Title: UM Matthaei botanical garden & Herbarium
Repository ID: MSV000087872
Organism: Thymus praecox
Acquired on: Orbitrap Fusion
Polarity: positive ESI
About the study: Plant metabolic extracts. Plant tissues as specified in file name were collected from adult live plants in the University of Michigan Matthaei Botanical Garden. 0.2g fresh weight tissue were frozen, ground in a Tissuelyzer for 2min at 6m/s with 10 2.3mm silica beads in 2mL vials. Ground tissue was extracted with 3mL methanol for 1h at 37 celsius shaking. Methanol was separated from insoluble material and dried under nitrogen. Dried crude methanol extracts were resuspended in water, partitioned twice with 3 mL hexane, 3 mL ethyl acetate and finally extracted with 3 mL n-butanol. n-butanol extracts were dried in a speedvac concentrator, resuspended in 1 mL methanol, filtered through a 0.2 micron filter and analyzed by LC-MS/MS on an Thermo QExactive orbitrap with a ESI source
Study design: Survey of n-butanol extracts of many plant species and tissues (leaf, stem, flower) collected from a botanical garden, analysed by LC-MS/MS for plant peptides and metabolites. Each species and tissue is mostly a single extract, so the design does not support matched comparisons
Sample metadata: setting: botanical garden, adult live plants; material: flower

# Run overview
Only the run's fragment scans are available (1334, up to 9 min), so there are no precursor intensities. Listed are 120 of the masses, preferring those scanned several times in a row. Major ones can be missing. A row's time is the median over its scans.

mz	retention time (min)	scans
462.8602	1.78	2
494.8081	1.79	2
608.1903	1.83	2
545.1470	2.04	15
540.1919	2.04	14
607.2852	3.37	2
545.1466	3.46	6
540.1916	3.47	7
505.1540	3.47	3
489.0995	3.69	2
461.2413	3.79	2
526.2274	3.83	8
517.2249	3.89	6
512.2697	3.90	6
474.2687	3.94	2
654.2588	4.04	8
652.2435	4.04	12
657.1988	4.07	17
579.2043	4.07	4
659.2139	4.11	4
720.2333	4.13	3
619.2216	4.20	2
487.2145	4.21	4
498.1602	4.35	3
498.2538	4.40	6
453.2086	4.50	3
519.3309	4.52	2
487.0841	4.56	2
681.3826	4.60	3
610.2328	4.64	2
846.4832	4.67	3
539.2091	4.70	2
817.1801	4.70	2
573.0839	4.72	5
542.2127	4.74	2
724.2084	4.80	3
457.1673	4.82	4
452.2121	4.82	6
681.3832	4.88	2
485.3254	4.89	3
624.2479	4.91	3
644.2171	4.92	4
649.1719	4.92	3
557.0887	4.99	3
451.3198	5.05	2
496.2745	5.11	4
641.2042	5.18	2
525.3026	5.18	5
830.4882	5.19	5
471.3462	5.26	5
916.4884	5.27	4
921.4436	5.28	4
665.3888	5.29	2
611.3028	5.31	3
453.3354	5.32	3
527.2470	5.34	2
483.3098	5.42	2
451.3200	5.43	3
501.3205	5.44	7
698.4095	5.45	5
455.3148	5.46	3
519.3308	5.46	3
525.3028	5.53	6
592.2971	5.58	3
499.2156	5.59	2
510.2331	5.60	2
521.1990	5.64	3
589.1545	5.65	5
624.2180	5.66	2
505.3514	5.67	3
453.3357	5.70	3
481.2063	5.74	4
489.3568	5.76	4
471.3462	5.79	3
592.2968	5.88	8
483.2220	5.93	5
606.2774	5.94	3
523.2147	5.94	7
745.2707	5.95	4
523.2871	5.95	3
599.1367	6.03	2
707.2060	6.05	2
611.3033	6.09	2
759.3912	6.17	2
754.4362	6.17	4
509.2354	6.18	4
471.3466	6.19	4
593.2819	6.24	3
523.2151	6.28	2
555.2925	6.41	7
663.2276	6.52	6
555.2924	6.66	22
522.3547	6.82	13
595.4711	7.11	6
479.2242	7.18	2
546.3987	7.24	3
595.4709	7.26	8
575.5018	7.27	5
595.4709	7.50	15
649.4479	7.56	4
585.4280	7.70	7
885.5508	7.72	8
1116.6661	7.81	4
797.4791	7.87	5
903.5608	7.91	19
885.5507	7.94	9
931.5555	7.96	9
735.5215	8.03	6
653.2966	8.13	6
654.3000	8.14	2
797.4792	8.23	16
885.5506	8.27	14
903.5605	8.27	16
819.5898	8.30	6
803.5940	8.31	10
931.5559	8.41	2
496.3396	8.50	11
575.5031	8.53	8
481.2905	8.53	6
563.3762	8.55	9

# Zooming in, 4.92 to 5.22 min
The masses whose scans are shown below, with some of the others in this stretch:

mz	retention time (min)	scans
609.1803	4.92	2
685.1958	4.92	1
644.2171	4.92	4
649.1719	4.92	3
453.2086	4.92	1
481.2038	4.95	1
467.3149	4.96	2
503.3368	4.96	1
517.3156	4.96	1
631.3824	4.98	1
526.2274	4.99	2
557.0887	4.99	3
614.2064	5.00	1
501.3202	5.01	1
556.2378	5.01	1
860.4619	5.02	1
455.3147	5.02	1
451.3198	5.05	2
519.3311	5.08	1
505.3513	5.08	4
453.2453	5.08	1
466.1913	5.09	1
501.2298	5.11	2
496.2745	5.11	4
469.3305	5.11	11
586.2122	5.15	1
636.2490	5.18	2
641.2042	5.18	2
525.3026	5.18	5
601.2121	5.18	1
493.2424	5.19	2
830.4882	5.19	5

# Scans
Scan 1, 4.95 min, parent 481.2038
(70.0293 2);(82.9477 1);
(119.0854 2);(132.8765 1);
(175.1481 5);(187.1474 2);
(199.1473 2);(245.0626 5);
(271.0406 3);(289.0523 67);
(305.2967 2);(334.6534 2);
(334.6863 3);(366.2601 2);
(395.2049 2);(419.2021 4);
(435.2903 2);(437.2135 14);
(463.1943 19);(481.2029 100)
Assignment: C22H34NaO10+; most likely C22H34O10 as [M+Na]+. No structure assigned.
Possible structures for C22H34O10 [M+Na]+ (probability):
  CC1=CC(O)CC(C)(C)C1C=CC(C)OC1OC(COC(=O)CC(=O)O)C(O)C(O)C1O (in silico) 0.10
  CC1=C(C=CC(C)O)C(C)(C)CC(OC2OC(COC(=O)CC(=O)O)C(O)C(O)C2O)C1 (in silico) 0.04
  other 0.86
Fragment ions:
  m/z 481.2029 C22H34NaO10+ (precursor)
  m/z 463.1943 C22H32NaO9+ loss of H2O
  m/z 437.2135 C21H34NaO8+ loss of CO2
  m/z 419.2021 C21H32NaO7+ loss of CH2O3
  m/z 289.0523 C9H14NaO9+ loss of C13H20O
  m/z 245.0626 C8H14NaO7+
  m/z 175.1481 C13H19+

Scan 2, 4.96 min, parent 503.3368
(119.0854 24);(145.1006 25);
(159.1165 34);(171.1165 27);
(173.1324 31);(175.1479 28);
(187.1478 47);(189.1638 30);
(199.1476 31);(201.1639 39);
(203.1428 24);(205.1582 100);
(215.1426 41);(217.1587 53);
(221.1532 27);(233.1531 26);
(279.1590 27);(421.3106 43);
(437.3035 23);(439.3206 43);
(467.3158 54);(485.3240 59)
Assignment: The ion is C30H47O6+.
Fragment ions:
  m/z 485.3240 C30H45O5+ loss of H2O
  m/z 467.3158 C30H43O4+ loss of 2 H2O
  m/z 439.3206 C29H43O3+ loss of CH2O2 + H2O
  m/z 437.3035 C29H41O3+
  m/z 421.3106 C29H41O2+
  m/z 279.1590 C16H23O4+
  m/z 233.1531 C15H21O2+
  m/z 221.1532 C14H21O2+
  m/z 217.1587 C15H21O+
  m/z 215.1426 C15H19O+
  m/z 205.1582 C14H21O+
  m/z 203.1428 C14H19O+
  m/z 201.1639 C15H21+
  m/z 199.1476 C15H19+
  m/z 189.1638 C14H21+
  m/z 187.1478 C14H19+
  m/z 175.1479 C13H19+
  m/z 173.1324 C13H17+
  m/z 171.1165 C13H15+
  m/z 159.1165 C12H15+
  m/z 145.1006 C11H13+
  m/z 119.0854 C9H11+

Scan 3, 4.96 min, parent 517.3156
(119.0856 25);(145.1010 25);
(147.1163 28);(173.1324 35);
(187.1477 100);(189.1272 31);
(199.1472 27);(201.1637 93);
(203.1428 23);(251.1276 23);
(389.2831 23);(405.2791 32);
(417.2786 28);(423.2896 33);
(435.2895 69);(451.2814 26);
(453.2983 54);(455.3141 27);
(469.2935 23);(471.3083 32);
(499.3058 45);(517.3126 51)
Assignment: C30H45O7+; most likely C30H44O7 as [M+H]+. No structure assigned.
Fragment ions:
  m/z 517.3126 C30H45O7+ (precursor)
  m/z 499.3058 C30H43O6+ loss of H2O
  m/z 471.3083 C29H43O5+ loss of CH2O2
  m/z 469.2935 C29H41O5+ loss of CH4O2
  m/z 455.3141 C29H43O4+ loss of CH2O3
  m/z 453.2983 C29H41O4+ loss of CH2O2 + H2O
  m/z 435.2895 C29H39O3+
  m/z 423.2896 C28H39O3+ loss of C2H6O4
  m/z 417.2786 C29H37O2+
  m/z 405.2791 C28H37O2+
  m/z 389.2831 C28H37O+
  m/z 251.1276 C14H19O4+
  m/z 203.1428 C14H19O+
  m/z 201.1637 C15H21+
  m/z 199.1472 C15H19+
  m/z 189.1272 C13H17O+
  m/z 187.1477 C14H19+
  m/z 173.1324 C13H17+
  m/z 147.1163 C11H15+
  m/z 145.1010 C11H13+
  m/z 119.0856 C9H11+

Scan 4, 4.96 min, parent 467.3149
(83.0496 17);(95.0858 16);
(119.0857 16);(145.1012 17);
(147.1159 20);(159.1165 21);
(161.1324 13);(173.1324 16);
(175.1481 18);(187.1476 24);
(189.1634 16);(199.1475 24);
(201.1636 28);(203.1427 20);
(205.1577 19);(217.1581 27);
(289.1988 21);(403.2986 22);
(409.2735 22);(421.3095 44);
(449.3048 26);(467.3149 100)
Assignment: The ion is C30H43O4+.
Fragment ions:
  m/z 467.3149 C30H43O4+ (precursor)
  m/z 449.3048 C30H41O3+ loss of H2O
  m/z 421.3095 C29H41O2+ loss of CH2O2
  m/z 409.2735 C27H37O3+ loss of C3H6O
  m/z 403.2986 C29H39O+ loss of CH2O2 + H2O
  m/z 217.1581 C15H21O+
  m/z 205.1577 C14H21O+
  m/z 203.1427 C14H19O+
  m/z 201.1636 C15H21+
  m/z 199.1475 C15H19+
  m/z 189.1634 C14H21+
  m/z 187.1476 C14H19+
  m/z 175.1481 C13H19+
  m/z 173.1324 C13H17+
  m/z 161.1324 C12H17+
  m/z 159.1165 C12H15+
  m/z 147.1159 C11H15+
  m/z 145.1012 C11H13+
  m/z 119.0857 C9H11+
  m/z 95.0858 C7H11+
  m/z 83.0496 C5H7O+

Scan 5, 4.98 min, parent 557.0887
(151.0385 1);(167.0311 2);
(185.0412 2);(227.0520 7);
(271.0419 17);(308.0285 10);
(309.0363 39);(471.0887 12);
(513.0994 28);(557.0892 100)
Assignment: Level 3: related to the [M+Na]+ ion of Quercetin 3-O-malonylglucoside, O=C(O)CC(=O)OCC1OC(Oc2c(-c3ccc(O)c(O)c3)oc3cc(O)cc(O)c3c2=O)C(O)C(O)C1O, with -O (-15.9949 Da). That gives C24H22O14 ([M+Na]+). The link is tentative.
Fragment ions:
  m/z 557.0892 C24H22NaO14+ (precursor)
  m/z 513.0994 C23H22NaO12+ loss of CO2
  m/z 471.0887 C21H20NaO11+ loss of C3H2O3
  m/z 309.0363 C15H10NaO6+
  m/z 308.0285 C15H9NaO6+•
  m/z 271.0419 C9H12NaO8+
  m/z 227.0520 C8H12NaO6+
  m/z 185.0412 C6H10NaO5+
  m/z 167.0311 C6H8NaO4+
  m/z 151.0385 C8H7O3+

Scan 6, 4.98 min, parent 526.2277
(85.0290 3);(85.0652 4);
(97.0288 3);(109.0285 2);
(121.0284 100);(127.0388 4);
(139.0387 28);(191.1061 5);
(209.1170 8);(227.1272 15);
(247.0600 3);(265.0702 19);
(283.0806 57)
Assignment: C25H36NO11+; most likely C25H32O11 as [M+NH4]+. No structure assigned.
Possible structures for C25H32O11 [M+NH4]+ (probability):
  O=C(O)CC1CCC(=O)C1CC=CCCOC1OC(COC(=O)c2ccc(O)cc2)C(O)C(O)C1O (in silico) 0.19
  other 0.81
Fragment ions:
  m/z 283.0806 C13H15O7+
  m/z 265.0702 C13H13O6+
  m/z 227.1272 C12H19O4+
  m/z 209.1170 C12H17O3+
  m/z 191.1061 C12H15O2+
  m/z 139.0387 C7H7O3+
  m/z 127.0388 C6H7O3+
  m/z 121.0284 C7H5O2+

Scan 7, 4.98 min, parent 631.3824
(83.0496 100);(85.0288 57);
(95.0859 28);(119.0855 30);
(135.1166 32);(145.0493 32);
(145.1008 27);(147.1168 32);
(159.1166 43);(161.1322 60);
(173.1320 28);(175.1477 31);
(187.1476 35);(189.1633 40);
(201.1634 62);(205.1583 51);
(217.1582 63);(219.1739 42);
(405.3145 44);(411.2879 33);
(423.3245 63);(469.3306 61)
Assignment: The ion is C36H55O9+.
Fragment ions:
  m/z 469.3306 C30H45O4+ loss of C6H10O5
  m/z 423.3245 C29H43O2+
  m/z 411.2879 C27H39O3+
  m/z 405.3145 C29H41O+
  m/z 219.1739 C15H23O+
  m/z 217.1582 C15H21O+
  m/z 205.1583 C14H21O+
  m/z 201.1634 C15H21+
  m/z 189.1633 C14H21+
  m/z 187.1476 C14H19+
  m/z 175.1477 C13H19+
  m/z 173.1320 C13H17+
  m/z 161.1322 C12H17+
  m/z 159.1166 C12H15+
  m/z 147.1168 C11H15+
  m/z 145.1008 C11H13+
  m/z 145.0493 C6H9O4+
  m/z 135.1166 C10H15+
  m/z 119.0855 C9H11+
  m/z 95.0859 C7H11+
  m/z 85.0288 C4H5O2+
  m/z 83.0496 C5H7O+

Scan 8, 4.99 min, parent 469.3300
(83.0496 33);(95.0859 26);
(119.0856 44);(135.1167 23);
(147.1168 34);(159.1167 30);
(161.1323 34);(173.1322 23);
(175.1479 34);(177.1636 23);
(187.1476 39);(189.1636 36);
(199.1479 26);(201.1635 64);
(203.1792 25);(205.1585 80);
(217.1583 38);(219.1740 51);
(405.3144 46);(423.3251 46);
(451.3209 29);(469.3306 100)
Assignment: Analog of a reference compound (C=C(C)C1CCC2(C(=O)O)CCC3(C)C(CCC4C5(C)CCC(=O)C(C)(C)C5C(O)CC43C)C12); mass difference -2.0157, -H2. Likely C30H44O4, observed as [M+H]+. The formula is firmer than the structure.
Fragment ions:
  m/z 469.3306 C30H45O4+ (precursor)
  m/z 451.3209 C30H43O3+ loss of H2O
  m/z 405.3144 C29H41O+ loss of CH2O2 + H2O
  m/z 219.1740 C15H23O+
  m/z 217.1583 C15H21O+
  m/z 205.1585 C14H21O+
  m/z 203.1792 C15H23+
  m/z 201.1635 C15H21+
  m/z 199.1479 C15H19+
  m/z 189.1636 C14H21+
  m/z 187.1476 C14H19+
  m/z 177.1636 C13H21+
  m/z 175.1479 C13H19+
  m/z 173.1322 C13H17+
  m/z 161.1323 C12H17+
  m/z 159.1167 C12H15+
  m/z 147.1168 C11H15+
  m/z 135.1167 C10H15+
  m/z 119.0856 C9H11+
  m/z 95.0859 C7H11+

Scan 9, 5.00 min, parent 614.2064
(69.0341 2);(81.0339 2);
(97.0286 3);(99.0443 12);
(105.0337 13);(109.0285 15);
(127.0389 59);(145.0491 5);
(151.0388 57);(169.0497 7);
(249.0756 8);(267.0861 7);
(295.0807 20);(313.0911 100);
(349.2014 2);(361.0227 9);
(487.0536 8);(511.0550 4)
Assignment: C27H36NO15+; most likely C27H32O15 as [M+NH4]+. No structure assigned.
Possible structures for C27H32O15 [M+NH4]+ (probability):
  COc1cc(C(=O)OC2C(O)C(CO)OC2(CO)OC2OC(COC(=O)c3ccccc3)C(O)C(O)C2O)ccc1O (in silico) 0.09
  COc1cc(C(=O)OCC2OC(OC3OC(COC(=O)c4ccccc4)C(O)C(O)C3O)C(O)C(O)C2O)ccc1O (in silico) 0.07
  other 0.84
Fragment ions:
  m/z 361.0227 C9H13O15+
  m/z 313.0911 C14H17O8+
  m/z 295.0807 C14H15O7+
  m/z 267.0861 C13H15O6+
  m/z 249.0756 C13H13O5+
  m/z 169.0497 C8H9O4+
  m/z 151.0388 C8H7O3+
  m/z 145.0491 C6H9O4+
  m/z 127.0389 C6H7O3+
  m/z 109.0285 C6H5O2+
  m/z 105.0337 C7H5O+
  m/z 99.0443 C5H7O2+

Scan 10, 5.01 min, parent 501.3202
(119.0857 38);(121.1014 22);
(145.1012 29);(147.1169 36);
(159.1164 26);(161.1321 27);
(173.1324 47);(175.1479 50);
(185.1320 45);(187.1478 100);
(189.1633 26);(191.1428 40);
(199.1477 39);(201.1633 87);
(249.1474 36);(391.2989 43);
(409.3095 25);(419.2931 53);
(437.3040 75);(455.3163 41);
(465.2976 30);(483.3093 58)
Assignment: The ion is C30H45O6+.
Fragment ions:
  m/z 483.3093 C30H43O5+ loss of H2O
  m/z 465.2976 C30H41O4+ loss of 2 H2O
  m/z 455.3163 C29H43O4+ loss of CH2O2
  m/z 437.3040 C29H41O3+ loss of CH2O2 + H2O
  m/z 419.2931 C29H39O2+
  m/z 409.3095 C28H41O2+ loss of C2H4O4
  m/z 391.2989 C28H39O+ loss of C2H6O5
  m/z 249.1474 C15H21O3+
  m/z 201.1633 C15H21+
  m/z 199.1477 C15H19+
  m/z 191.1428 C13H19O+
  m/z 189.1633 C14H21+
  m/z 187.1478 C14H19+
  m/z 185.1320 C14H17+
  m/z 175.1479 C13H19+
  m/z 173.1324 C13H17+
  m/z 161.1321 C12H17+
  m/z 159.1164 C12H15+
  m/z 147.1169 C11H15+
  m/z 145.1012 C11H13+
  m/z 121.1014 C9H13+
  m/z 119.0857 C9H11+

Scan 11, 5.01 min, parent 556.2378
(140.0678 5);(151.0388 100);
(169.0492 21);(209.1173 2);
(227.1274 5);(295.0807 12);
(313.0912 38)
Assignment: C26H38NO12+; most likely C26H34O12 as [M+NH4]+. No structure assigned.
Fragment ions:
  m/z 313.0912 C14H17O8+
  m/z 295.0807 C14H15O7+
  m/z 227.1274 C12H19O4+
  m/z 169.0492 C8H9O4+
  m/z 151.0388 C8H7O3+

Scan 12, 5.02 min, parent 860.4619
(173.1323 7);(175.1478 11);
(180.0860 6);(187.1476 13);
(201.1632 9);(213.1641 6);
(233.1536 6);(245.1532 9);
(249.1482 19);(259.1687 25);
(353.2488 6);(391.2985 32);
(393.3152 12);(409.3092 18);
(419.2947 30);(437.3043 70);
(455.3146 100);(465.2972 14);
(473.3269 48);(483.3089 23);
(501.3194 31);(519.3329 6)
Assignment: [M+NH4]+ of C42H66O17; a weak lead is CC1(C)CCC2(C(=O)OC3OC(CO)C(O)C(O)C3O)CCC3(C)C(=CCC4C5(C)CC(O)C(OC6OC(CO)C(O)C(O)C6O)C(C)(C(=O)O)C5CCC43C)C2C1O or something close to it.
Possible structures for C42H66O17 [M+NH4]+ (probability):
  CC1(C)CCC2(C(=O)OC3OC(CO)C(O)C(O)C3O)CCC3(C)C(=CCC4C5(C)CC(O)C(OC6OC(CO)C(O)C(O)C6O)C(C)(C(=O)O)C5CCC43C)C2C1O 0.08
  CC1CCC2(C(=O)OC3OC(CO)C(O)C(O)C3O)CCC3(C)C(=CCC4C5(C)CC(O)C(O)C(C)(C(=O)OC6OC(CO)C(O)C(O)C6O)C5CCC43C)C2C1(C)O 0.03
  other 0.89
Fragment ions:
  m/z 519.3329 C30H47O7+
  m/z 501.3194 C30H45O6+
  m/z 483.3089 C30H43O5+
  m/z 473.3269 C29H45O5+
  m/z 465.2972 C30H41O4+
  m/z 455.3146 C29H43O4+
  m/z 437.3043 C29H41O3+
  m/z 419.2947 C29H39O2+
  m/z 409.3092 C28H41O2+
  m/z 393.3152 C28H41O+
  m/z 391.2985 C28H39O+
  m/z 353.2488 C24H33O2+
  m/z 259.1687 C17H23O2+
  m/z 249.1482 C15H21O3+
  m/z 245.1532 C16H21O2+
  m/z 233.1536 C15H21O2+
  m/z 213.1641 C16H21+
  m/z 201.1632 C15H21+
  m/z 187.1476 C14H19+
  m/z 180.0860 C6H14NO5+
  m/z 175.1478 C13H19+
  m/z 173.1323 C13H17+

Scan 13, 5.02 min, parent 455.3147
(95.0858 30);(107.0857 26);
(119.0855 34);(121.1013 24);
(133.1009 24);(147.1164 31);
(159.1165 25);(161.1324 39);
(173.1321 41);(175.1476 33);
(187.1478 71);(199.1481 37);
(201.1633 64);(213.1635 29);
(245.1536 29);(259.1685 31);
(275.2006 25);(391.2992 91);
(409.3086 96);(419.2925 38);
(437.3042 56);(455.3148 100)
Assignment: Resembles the [M+H]+ spectrum of a known compound (C=C(C)C1CCC2(C(=O)O)CCC3(C)C(CCC4C5(C)CCC(=O)C(C)(C)C5C(O)CC43C)C12, m/z 471.3469); the precursor differs by -CH4. So [M+H]+ of C29H42O4. The formula is firmer than the structure.
Fragment ions:
  m/z 455.3148 C29H43O4+ (precursor)
  m/z 437.3042 C29H41O3+ loss of H2O
  m/z 419.2925 C29H39O2+ loss of 2 H2O
  m/z 391.2992 C28H39O+ loss of CH2O2 + H2O
  m/z 213.1635 C16H21+
  m/z 201.1633 C15H21+
  m/z 199.1481 C15H19+
  m/z 187.1478 C14H19+
  m/z 175.1476 C13H19+
  m/z 173.1321 C13H17+
  m/z 161.1324 C12H17+
  m/z 159.1165 C12H15+
  m/z 147.1164 C11H15+
  m/z 133.1009 C10H13+
  m/z 121.1013 C9H13+
  m/z 119.0855 C9H11+
  m/z 107.0857 C8H11+
  m/z 95.0858 C7H11+

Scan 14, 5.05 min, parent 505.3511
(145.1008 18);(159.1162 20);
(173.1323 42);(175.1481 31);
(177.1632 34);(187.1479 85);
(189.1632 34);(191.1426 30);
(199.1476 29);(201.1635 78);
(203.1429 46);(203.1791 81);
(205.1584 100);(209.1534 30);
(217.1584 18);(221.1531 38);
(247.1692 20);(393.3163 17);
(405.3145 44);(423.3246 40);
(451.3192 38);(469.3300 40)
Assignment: C30H49O6+; most likely C30H48O6 as [M+H]+. No structure assigned.
Possible structures for C30H48O6 [M+H]+ (probability):
  Myrianthic acid, CC1CCC2(C(=O)O)CCC3(C)C(=CCC4C5(C)CC(O)C(O)C(C)(CO)C5CCC43C)C2C1(C)O 0.15
  Arjungenin, CC1(C)CCC2(C(=O)O)CCC3(C)C(=CCC4C5(C)CC(O)C(O)C(C)(CO)C5CCC43C)C2C1O 0.10
  1,2,3,19-Tetrahydroxyurs-12-en-28-oic acid, CC1CCC2(C(=O)O)CCC3(C)C(=CCC4C5(C)C(O)C(O)C(O)C(C)(C)C5CCC43C)C2C1(C)O 0.04
  other 0.71
Fragment ions:
  m/z 469.3300 C30H45O4+ loss of 2 H2O
  m/z 451.3192 C30H43O3+ loss of 3 H2O
  m/z 423.3246 C29H43O2+
  m/z 405.3145 C29H41O+
  m/z 393.3163 C28H41O+
  m/z 247.1692 C16H23O2+
  m/z 221.1531 C14H21O2+
  m/z 217.1584 C15H21O+
  m/z 209.1534 C13H21O2+
  m/z 205.1584 C14H21O+
  m/z 203.1791 C15H23+
  m/z 203.1429 C14H19O+
  m/z 201.1635 C15H21+
  m/z 199.1476 C15H19+
  m/z 191.1426 C13H19O+
  m/z 189.1632 C14H21+
  m/z 187.1479 C14H19+
  m/z 177.1632 C13H21+
  m/z 175.1481 C13H19+
  m/z 173.1323 C13H17+
  m/z 159.1162 C12H15+
  m/z 145.1008 C11H13+

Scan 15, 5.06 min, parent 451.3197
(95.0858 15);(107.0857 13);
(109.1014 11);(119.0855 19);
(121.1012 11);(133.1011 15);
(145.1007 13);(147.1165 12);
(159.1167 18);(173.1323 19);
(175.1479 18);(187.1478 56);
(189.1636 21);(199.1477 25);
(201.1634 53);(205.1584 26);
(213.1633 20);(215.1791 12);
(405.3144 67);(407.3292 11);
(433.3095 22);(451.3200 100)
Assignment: The ion is C30H43O3+.
Fragment ions:
  m/z 451.3200 C30H43O3+ (precursor)
  m/z 433.3095 C30H41O2+ loss of H2O
  m/z 407.3292 C29H43O+ loss of CO2
  m/z 405.3144 C29H41O+ loss of CH2O2
  m/z 215.1791 C16H23+
  m/z 213.1633 C16H21+
  m/z 205.1584 C14H21O+
  m/z 201.1634 C15H21+
  m/z 199.1477 C15H19+
  m/z 189.1636 C14H21+
  m/z 187.1478 C14H19+
  m/z 175.1479 C13H19+
  m/z 173.1323 C13H17+
  m/z 159.1167 C12H15+
  m/z 147.1165 C11H15+
  m/z 145.1007 C11H13+
  m/z 133.1011 C10H13+
  m/z 121.1012 C9H13+
  m/z 119.0855 C9H11+
  m/z 109.1014 C8H13+
  m/z 107.0857 C8H11+
  m/z 95.0858 C7H11+

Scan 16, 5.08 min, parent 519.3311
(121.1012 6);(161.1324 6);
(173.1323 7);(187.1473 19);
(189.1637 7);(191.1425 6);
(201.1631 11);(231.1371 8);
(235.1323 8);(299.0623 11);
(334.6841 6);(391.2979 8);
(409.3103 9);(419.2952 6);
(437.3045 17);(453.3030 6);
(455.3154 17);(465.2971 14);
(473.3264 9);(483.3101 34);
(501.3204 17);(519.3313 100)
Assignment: [M+H]+ of C30H46O7; a weak lead is CC1(C)CCC2(C(=O)O)CCC3(C)C(=CCC4C5(C)CC(O)C(O)C(C)(C(=O)O)C5CCC43C)C2C1O or something close to it.
Fragment ions:
  m/z 519.3313 C30H47O7+ (precursor)
  m/z 501.3204 C30H45O6+ loss of H2O
  m/z 483.3101 C30H43O5+ loss of 2 H2O
  m/z 473.3264 C29H45O5+ loss of CH2O2
  m/z 465.2971 C30H41O4+ loss of 3 H2O
  m/z 455.3154 C29H43O4+ loss of CH2O2 + H2O
  m/z 437.3045 C29H41O3+
  m/z 419.2952 C29H39O2+
  m/z 409.3103 C28H41O2+ loss of C2H6O5
  m/z 391.2979 C28H39O+
  m/z 235.1323 C14H19O3+
  m/z 231.1371 C15H19O2+
  m/z 201.1631 C15H21+
  m/z 191.1425 C13H19O+
  m/z 189.1637 C14H21+
  m/z 187.1473 C14H19+
  m/z 173.1323 C13H17+
  m/z 161.1324 C12H17+
  m/z 121.1012 C9H13+

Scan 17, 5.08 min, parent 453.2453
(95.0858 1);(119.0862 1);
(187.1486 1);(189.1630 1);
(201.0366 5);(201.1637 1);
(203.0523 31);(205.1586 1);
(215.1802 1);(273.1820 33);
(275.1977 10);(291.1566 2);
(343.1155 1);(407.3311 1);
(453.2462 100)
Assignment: C22H38NaO8+; most likely C22H38O8 as [M+Na]+. No structure assigned.
Fragment ions:
  m/z 453.2462 C22H38NaO8+ (precursor)
  m/z 291.1566 C15H24NaO4+ loss of C7H14O4
  m/z 275.1977 C16H28NaO2+ loss of C6H10O6
  m/z 273.1820 C16H26NaO2+ loss of C6H12O6
  m/z 203.0523 C6H12NaO6+
  m/z 201.0366 C6H10NaO6+

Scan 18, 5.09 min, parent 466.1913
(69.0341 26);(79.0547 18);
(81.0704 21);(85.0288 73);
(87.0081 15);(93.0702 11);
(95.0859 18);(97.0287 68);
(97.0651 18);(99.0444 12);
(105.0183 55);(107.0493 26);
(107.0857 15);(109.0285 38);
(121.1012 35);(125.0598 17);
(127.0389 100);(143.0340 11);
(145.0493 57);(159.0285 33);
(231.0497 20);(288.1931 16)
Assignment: C19H32NO12+; most likely C19H28O12 as [M+NH4]+. No structure assigned.
Fragment ions:
  m/z 231.0497 C9H11O7+
  m/z 159.0285 C6H7O5+
  m/z 145.0493 C6H9O4+
  m/z 143.0340 C6H7O4+
  m/z 127.0389 C6H7O3+
  m/z 125.0598 C7H9O2+
  m/z 121.1012 C9H13+
  m/z 109.0285 C6H5O2+
  m/z 107.0857 C8H11+
  m/z 107.0493 C7H7O+
  m/z 105.0183 C3H5O4+
  m/z 99.0444 C5H7O2+
  m/z 97.0651 C6H9O+
  m/z 97.0287 C5H5O2+
  m/z 95.0859 C7H11+
  m/z 93.0702 C7H9+
  m/z 87.0081 C3H3O3+
  m/z 85.0288 C4H5O2+
  m/z 81.0704 C6H9+
  m/z 79.0547 C6H7+
  m/z 69.0341 C4H5O+

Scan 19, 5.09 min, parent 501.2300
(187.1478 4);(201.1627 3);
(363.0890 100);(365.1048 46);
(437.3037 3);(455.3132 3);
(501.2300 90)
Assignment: C22H38NaO11+; most likely C22H38O11 as [M+Na]+. No structure assigned.
Possible structures for C22H38O11 [M+Na]+ (probability):
  C=CC(C)(CCC=C(C)C)OC1OC(COC2OC(CO)C(O)C(O)C2O)C(O)C(O)C1O (in silico) 0.15
  C=CC(C)(CCC=C(C)C)OC1OC(CO)C(OC2OC(CO)C(O)C(O)C2O)C(O)C1O 0.07
  Jasminoside N, CC(C)=CCCC(C)=CCOC1OC(COC2OC(CO)C(O)C(O)C2O)C(O)C(O)C1O 0.05
  other 0.73
Fragment ions:
  m/z 501.2300 C22H38NaO11+ (precursor)
  m/z 365.1048 C12H22NaO11+ loss of C10H16
  m/z 363.0890 C12H20NaO11+ loss of C10H18

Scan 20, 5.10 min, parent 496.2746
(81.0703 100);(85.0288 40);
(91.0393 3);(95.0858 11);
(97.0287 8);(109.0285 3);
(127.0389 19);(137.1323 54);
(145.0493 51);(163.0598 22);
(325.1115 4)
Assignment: Comes out with scan 19, and together they fit one molecule, C22H38O11, as [M+Na]+ there and [M+NH4]+ here. [M+NH4]+ of C22H38O11; a weak lead is Jasminoside N, CC(C)=CCCC(C)=CCOC1OC(COC2OC(CO)C(O)C(O)C2O)C(O)C(O)C1O or something close to it. Class: Prenol lipids.
Possible structures for C22H38O11 [M+NH4]+ (probability):
  Jasminoside N, CC(C)=CCCC(C)=CCOC1OC(COC2OC(CO)C(O)C(O)C2O)C(O)C(O)C1O 0.12
  C=CC(C)(CCC=C(C)C)OC1OC(CO)C(OC2OC(CO)C(O)C(O)C2O)C(O)C1O 0.09
  CC(C)=CCCC(C)=CCOC1OC(CO)C(OC2OC(CO)C(O)C(O)C2O)C(O)C1O 0.06
  C=CC(C)(CCC=C(C)C)OC1OC(COC2OC(CO)C(O)C(O)C2O)C(O)C(O)C1O (in silico) 0.03
  other 0.70
Fragment ions:
  m/z 325.1115 C12H21O10+ loss of C10H21NO
  m/z 163.0598 C6H11O5+
  m/z 145.0493 C6H9O4+
  m/z 137.1323 C10H17+
  m/z 127.0389 C6H7O3+
  m/z 97.0287 C5H5O2+
  m/z 95.0858 C7H11+
  m/z 85.0288 C4H5O2+
  m/z 81.0703 C6H9+

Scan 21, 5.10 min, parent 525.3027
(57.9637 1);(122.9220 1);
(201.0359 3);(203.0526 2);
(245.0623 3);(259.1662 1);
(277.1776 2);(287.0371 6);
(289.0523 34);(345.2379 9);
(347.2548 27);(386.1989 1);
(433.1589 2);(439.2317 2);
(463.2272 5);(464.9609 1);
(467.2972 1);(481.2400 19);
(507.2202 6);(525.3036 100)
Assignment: C26H46NaO9+; most likely C26H46O9 as [M+Na]+. No structure assigned.
Fragment ions:
  m/z 525.3036 C26H46NaO9+ (precursor)
  m/z 481.2400 C23H38NaO9+ loss of C3H8
  m/z 347.2548 C20H36NaO3+ loss of C6H10O6
  m/z 289.0523 C9H14NaO9+
  m/z 287.0371 C9H12NaO9+
  m/z 277.1776 C15H26NaO3+
  m/z 259.1662 C15H24NaO2+
  m/z 245.0623 C8H14NaO7+
  m/z 203.0526 C6H12NaO6+
  m/z 201.0359 C6H10NaO6+

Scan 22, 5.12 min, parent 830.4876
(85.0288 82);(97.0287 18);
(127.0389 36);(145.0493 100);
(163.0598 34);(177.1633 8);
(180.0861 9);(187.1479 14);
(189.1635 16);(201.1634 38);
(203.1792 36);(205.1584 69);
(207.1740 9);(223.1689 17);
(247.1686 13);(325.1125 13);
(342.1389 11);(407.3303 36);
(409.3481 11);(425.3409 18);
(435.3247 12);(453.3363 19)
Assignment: [M+NH4]+ of C42H68O15; a weak lead is CC1(C)CCC2(C(=O)OC3OC(CO)C(O)C(O)C3OC3OC(CO)C(O)C(O)C3O)CCC3(C)C(=CCC4C5(C)CC(O)C(O)C(C)(C)C5CCC43C)C2C1O or something close to it. Class: Prenol lipids.
Possible structures for C42H68O15 [M+NH4]+ (probability):
  CC1(C)CCC2(C(=O)OC3OC(CO)C(O)C(O)C3OC3OC(CO)C(O)C(O)C3O)CCC3(C)C(=CCC4C5(C)CC(O)C(O)C(C)(C)C5CCC43C)C2C1O 0.33
  CC1(C)CCC2(C(=O)OC3OC(COC4OC(CO)C(O)C(O)C4O)C(O)C(O)C3O)CCC3(C)C(=CCC4C5(C)CC(O)C(O)C(C)(C)C5CCC43C)C2C1O 0.03
  other 0.64
Fragment ions:
  m/z 453.3363 C30H45O3+
  m/z 435.3247 C30H43O2+
  m/z 425.3409 C29H45O2+
  m/z 409.3481 C29H45O+
  m/z 407.3303 C29H43O+
  m/z 342.1389 C12H24NO10+
  m/z 325.1125 C12H21O10+
  m/z 247.1686 C16H23O2+
  m/z 223.1689 C14H23O2+
  m/z 207.1740 C14H23O+
  m/z 205.1584 C14H21O+
  m/z 203.1792 C15H23+
  m/z 201.1634 C15H21+
  m/z 189.1635 C14H21+
  m/z 187.1479 C14H19+
  m/z 180.0861 C6H14NO5+
  m/z 177.1633 C13H21+
  m/z 163.0598 C6H11O5+
  m/z 145.0493 C6H9O4+
  m/z 127.0389 C6H7O3+
  m/z 97.0287 C5H5O2+
  m/z 85.0288 C4H5O2+

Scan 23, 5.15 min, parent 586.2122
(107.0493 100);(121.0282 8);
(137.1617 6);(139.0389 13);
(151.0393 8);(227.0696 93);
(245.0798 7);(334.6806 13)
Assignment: [M+NH4]+ of C26H32O14; a weak lead is Virgaureoside A, O=C(OCc1ccccc1OC1OC(CO)C(O)C(O)C1O)c1ccccc1OC1OC(CO)C(O)C(O)C1O or something close to it.
Possible structures for C26H32O14 [M+NH4]+ (probability):
  Virgaureoside A, O=C(OCc1ccccc1OC1OC(CO)C(O)C(O)C1O)c1ccccc1OC1OC(CO)C(O)C(O)C1O 0.32
  O=C(OCc1ccccc1OC1OC(CO)C(O)C(O)C1O)c1ccc(OC2OC(CO)C(O)C(O)C2O)cc1 0.04
  other 0.64
Fragment ions:
  m/z 245.0798 C14H13O4+
  m/z 227.0696 C14H11O3+
  m/z 151.0393 C8H7O3+
  m/z 139.0389 C7H7O3+
  m/z 121.0282 C7H5O2+
  m/z 107.0493 C7H7O+

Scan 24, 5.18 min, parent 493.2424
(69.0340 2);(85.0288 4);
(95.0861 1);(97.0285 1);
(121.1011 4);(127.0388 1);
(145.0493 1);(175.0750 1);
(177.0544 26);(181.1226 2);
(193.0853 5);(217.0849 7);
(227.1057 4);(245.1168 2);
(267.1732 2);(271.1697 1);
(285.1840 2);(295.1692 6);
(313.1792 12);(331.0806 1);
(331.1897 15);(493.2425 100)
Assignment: Tentative composition C26H37O9+.
Fragment ions:
  m/z 493.2425 C26H37O9+ (precursor)
  m/z 331.1897 C20H27O4+ loss of C6H10O5
  m/z 313.1792 C20H25O3+ loss of C6H12O6
  m/z 295.1692 C20H23O2+ loss of C6H14O7
  m/z 285.1840 C19H25O2+
  m/z 271.1697 C18H23O2+
  m/z 267.1732 C19H23O+
  m/z 245.1168 C15H17O3+
  m/z 227.1057 C15H15O2+
  m/z 217.0849 C13H13O3+
  m/z 193.0853 C11H13O3+
  m/z 181.1226 C11H17O2+
  m/z 177.0544 C10H9O3+
  m/z 175.0750 C11H11O2+
  m/z 145.0493 C6H9O4+
  m/z 127.0388 C6H7O3+
  m/z 121.1011 C9H13+
  m/z 97.0285 C5H5O2+
  m/z 95.0861 C7H11+
  m/z 85.0288 C4H5O2+
  m/z 69.0340 C4H5O+

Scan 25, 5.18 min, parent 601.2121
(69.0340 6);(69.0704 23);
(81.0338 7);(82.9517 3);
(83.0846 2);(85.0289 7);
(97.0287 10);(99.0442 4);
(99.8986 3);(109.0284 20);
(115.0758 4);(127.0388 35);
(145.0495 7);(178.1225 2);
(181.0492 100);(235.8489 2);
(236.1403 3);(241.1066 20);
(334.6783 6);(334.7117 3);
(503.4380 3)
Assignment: C25H38NaO15+; most likely C25H38O15 as [M+Na]+. No structure assigned. This scan alone may not settle the call.
Fragment ions:
  m/z 241.1066 C12H17O5+
  m/z 181.0492 C9H9O4+
  m/z 145.0495 C6H9O4+
  m/z 127.0388 C6H7O3+
  m/z 109.0284 C6H5O2+
  m/z 97.0287 C5H5O2+
  m/z 85.0289 C4H5O2+
  m/z 81.0338 C5H5O+
  m/z 69.0704 C5H9+
  m/z 69.0340 C4H5O+

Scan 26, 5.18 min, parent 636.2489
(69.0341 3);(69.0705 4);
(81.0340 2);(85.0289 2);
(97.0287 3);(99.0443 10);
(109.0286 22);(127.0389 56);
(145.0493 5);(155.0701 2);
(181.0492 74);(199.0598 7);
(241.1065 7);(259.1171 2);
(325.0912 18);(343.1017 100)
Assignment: C27H42NO16+; most likely C27H38O16 as [M+NH4]+. No structure assigned.
Fragment ions:
  m/z 343.1017 C15H19O9+
  m/z 325.0912 C15H17O8+
  m/z 241.1065 C12H17O5+
  m/z 199.0598 C9H11O5+
  m/z 181.0492 C9H9O4+
  m/z 145.0493 C6H9O4+
  m/z 127.0389 C6H7O3+
  m/z 109.0286 C6H5O2+
  m/z 99.0443 C5H7O2+

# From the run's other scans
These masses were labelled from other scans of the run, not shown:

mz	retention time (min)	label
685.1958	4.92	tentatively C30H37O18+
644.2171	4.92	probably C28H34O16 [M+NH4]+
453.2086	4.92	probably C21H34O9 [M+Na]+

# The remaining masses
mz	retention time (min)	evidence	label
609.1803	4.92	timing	probably [M+H-H2O]+ of the molecule that gives 644.2171 (C28H34O16)
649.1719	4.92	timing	probably [M+Na]+ of the molecule that gives 644.2171 (C28H34O16)
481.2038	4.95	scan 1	probably C22H34O10 [M+Na]+
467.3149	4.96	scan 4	C30H43O4+
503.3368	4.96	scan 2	C30H47O6+
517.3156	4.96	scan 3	probably C30H44O7 [M+H]+
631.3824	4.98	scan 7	C36H55O9+
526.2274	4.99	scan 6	probably C25H32O11 [M+NH4]+
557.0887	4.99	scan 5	probably C24H22O14 [M+Na]+
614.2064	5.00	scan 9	probably C27H32O15 [M+NH4]+
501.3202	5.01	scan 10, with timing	probably [M+H-H2O]+ of the molecule that gives 519.3311 (C30H46O7)
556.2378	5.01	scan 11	probably C26H34O12 [M+NH4]+
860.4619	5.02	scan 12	tentatively CC1(C)CCC2(C(=O)OC3OC(CO)C(O)C(O)C3O)CCC3(C)C(=CCC4C5(C)CC(O)C(OC6OC(CO)C(O)C(O)C6O)C(C)(C(=O)O)C5CCC43C)C2C1O or an isomer, C42H66O17 [M+NH4]+
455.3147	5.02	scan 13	probably C29H42O4 [M+H]+
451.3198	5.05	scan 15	C30H43O3+
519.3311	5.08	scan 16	tentatively CC1(C)CCC2(C(=O)O)CCC3(C)C(=CCC4C5(C)CC(O)C(O)C(C)(C(=O)O)C5CCC43C)C2C1O or an isomer, C30H46O7 [M+H]+
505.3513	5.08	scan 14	probably C30H48O6 [M+H]+
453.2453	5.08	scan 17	probably C22H38O8 [M+Na]+
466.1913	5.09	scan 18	probably C19H28O12 [M+NH4]+
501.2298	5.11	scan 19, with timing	probably [M+Na]+ of the molecule that gives 496.2745 (tentatively Jasminoside N or an isomer)
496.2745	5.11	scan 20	tentatively Jasminoside N or an isomer, C22H38O11 [M+NH4]+
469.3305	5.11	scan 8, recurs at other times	probably C30H44O4 [M+H]+ (perhaps background, or a peak's tail)
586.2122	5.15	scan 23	tentatively Virgaureoside A or an isomer, C26H32O14 [M+NH4]+
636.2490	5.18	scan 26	probably C27H38O16 [M+NH4]+
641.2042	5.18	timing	probably [M+Na]+ of the molecule that gives 636.2490 (C27H38O16)
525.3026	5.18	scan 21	probably C26H46O9 [M+Na]+
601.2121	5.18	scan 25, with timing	probably C25H38O15 [M+Na]+, though it may just be [M+H-H2O]+ of the molecule that gives 636.2490 (C27H38O16)
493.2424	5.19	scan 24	tentatively C26H37O9+
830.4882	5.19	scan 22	tentatively CC1(C)CCC2(C(=O)OC3OC(CO)C(O)C(O)C3OC3OC(CO)C(O)C(O)C3O)CCC3(C)C(=CCC4C5(C)CC(O)C(O)C(C)(C)C5CCC43C)C2C1O or an isomer, C42H68O15 [M+NH4]+

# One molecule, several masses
- At 4.92 min, 3 masses probably come from one molecule, C28H34O16: 644.2171 [M+NH4]+, 649.1719 [M+Na]+ and 609.1803 [M+H-H2O]+.
- At 5.08 min, 2 masses probably come from one molecule, tentatively CC1(C)CCC2(C(=O)O)CCC3(C)C(=CCC4C5(C)CC(O)C(O)C(C)(C(=O)O)C5CCC43C)C2C1O or an isomer (C30H46O7): 519.3311 [M+H]+ and 501.3202 [M+H-H2O]+.
- At 5.11 min, 2 masses probably come from one molecule, tentatively Jasminoside N or an isomer (C22H38O11): 496.2745 [M+NH4]+ and 501.2298 [M+Na]+.
- At 5.18 min, 2 masses probably come from one molecule, C27H38O16: 636.2490 [M+NH4]+ and 641.2042 [M+Na]+.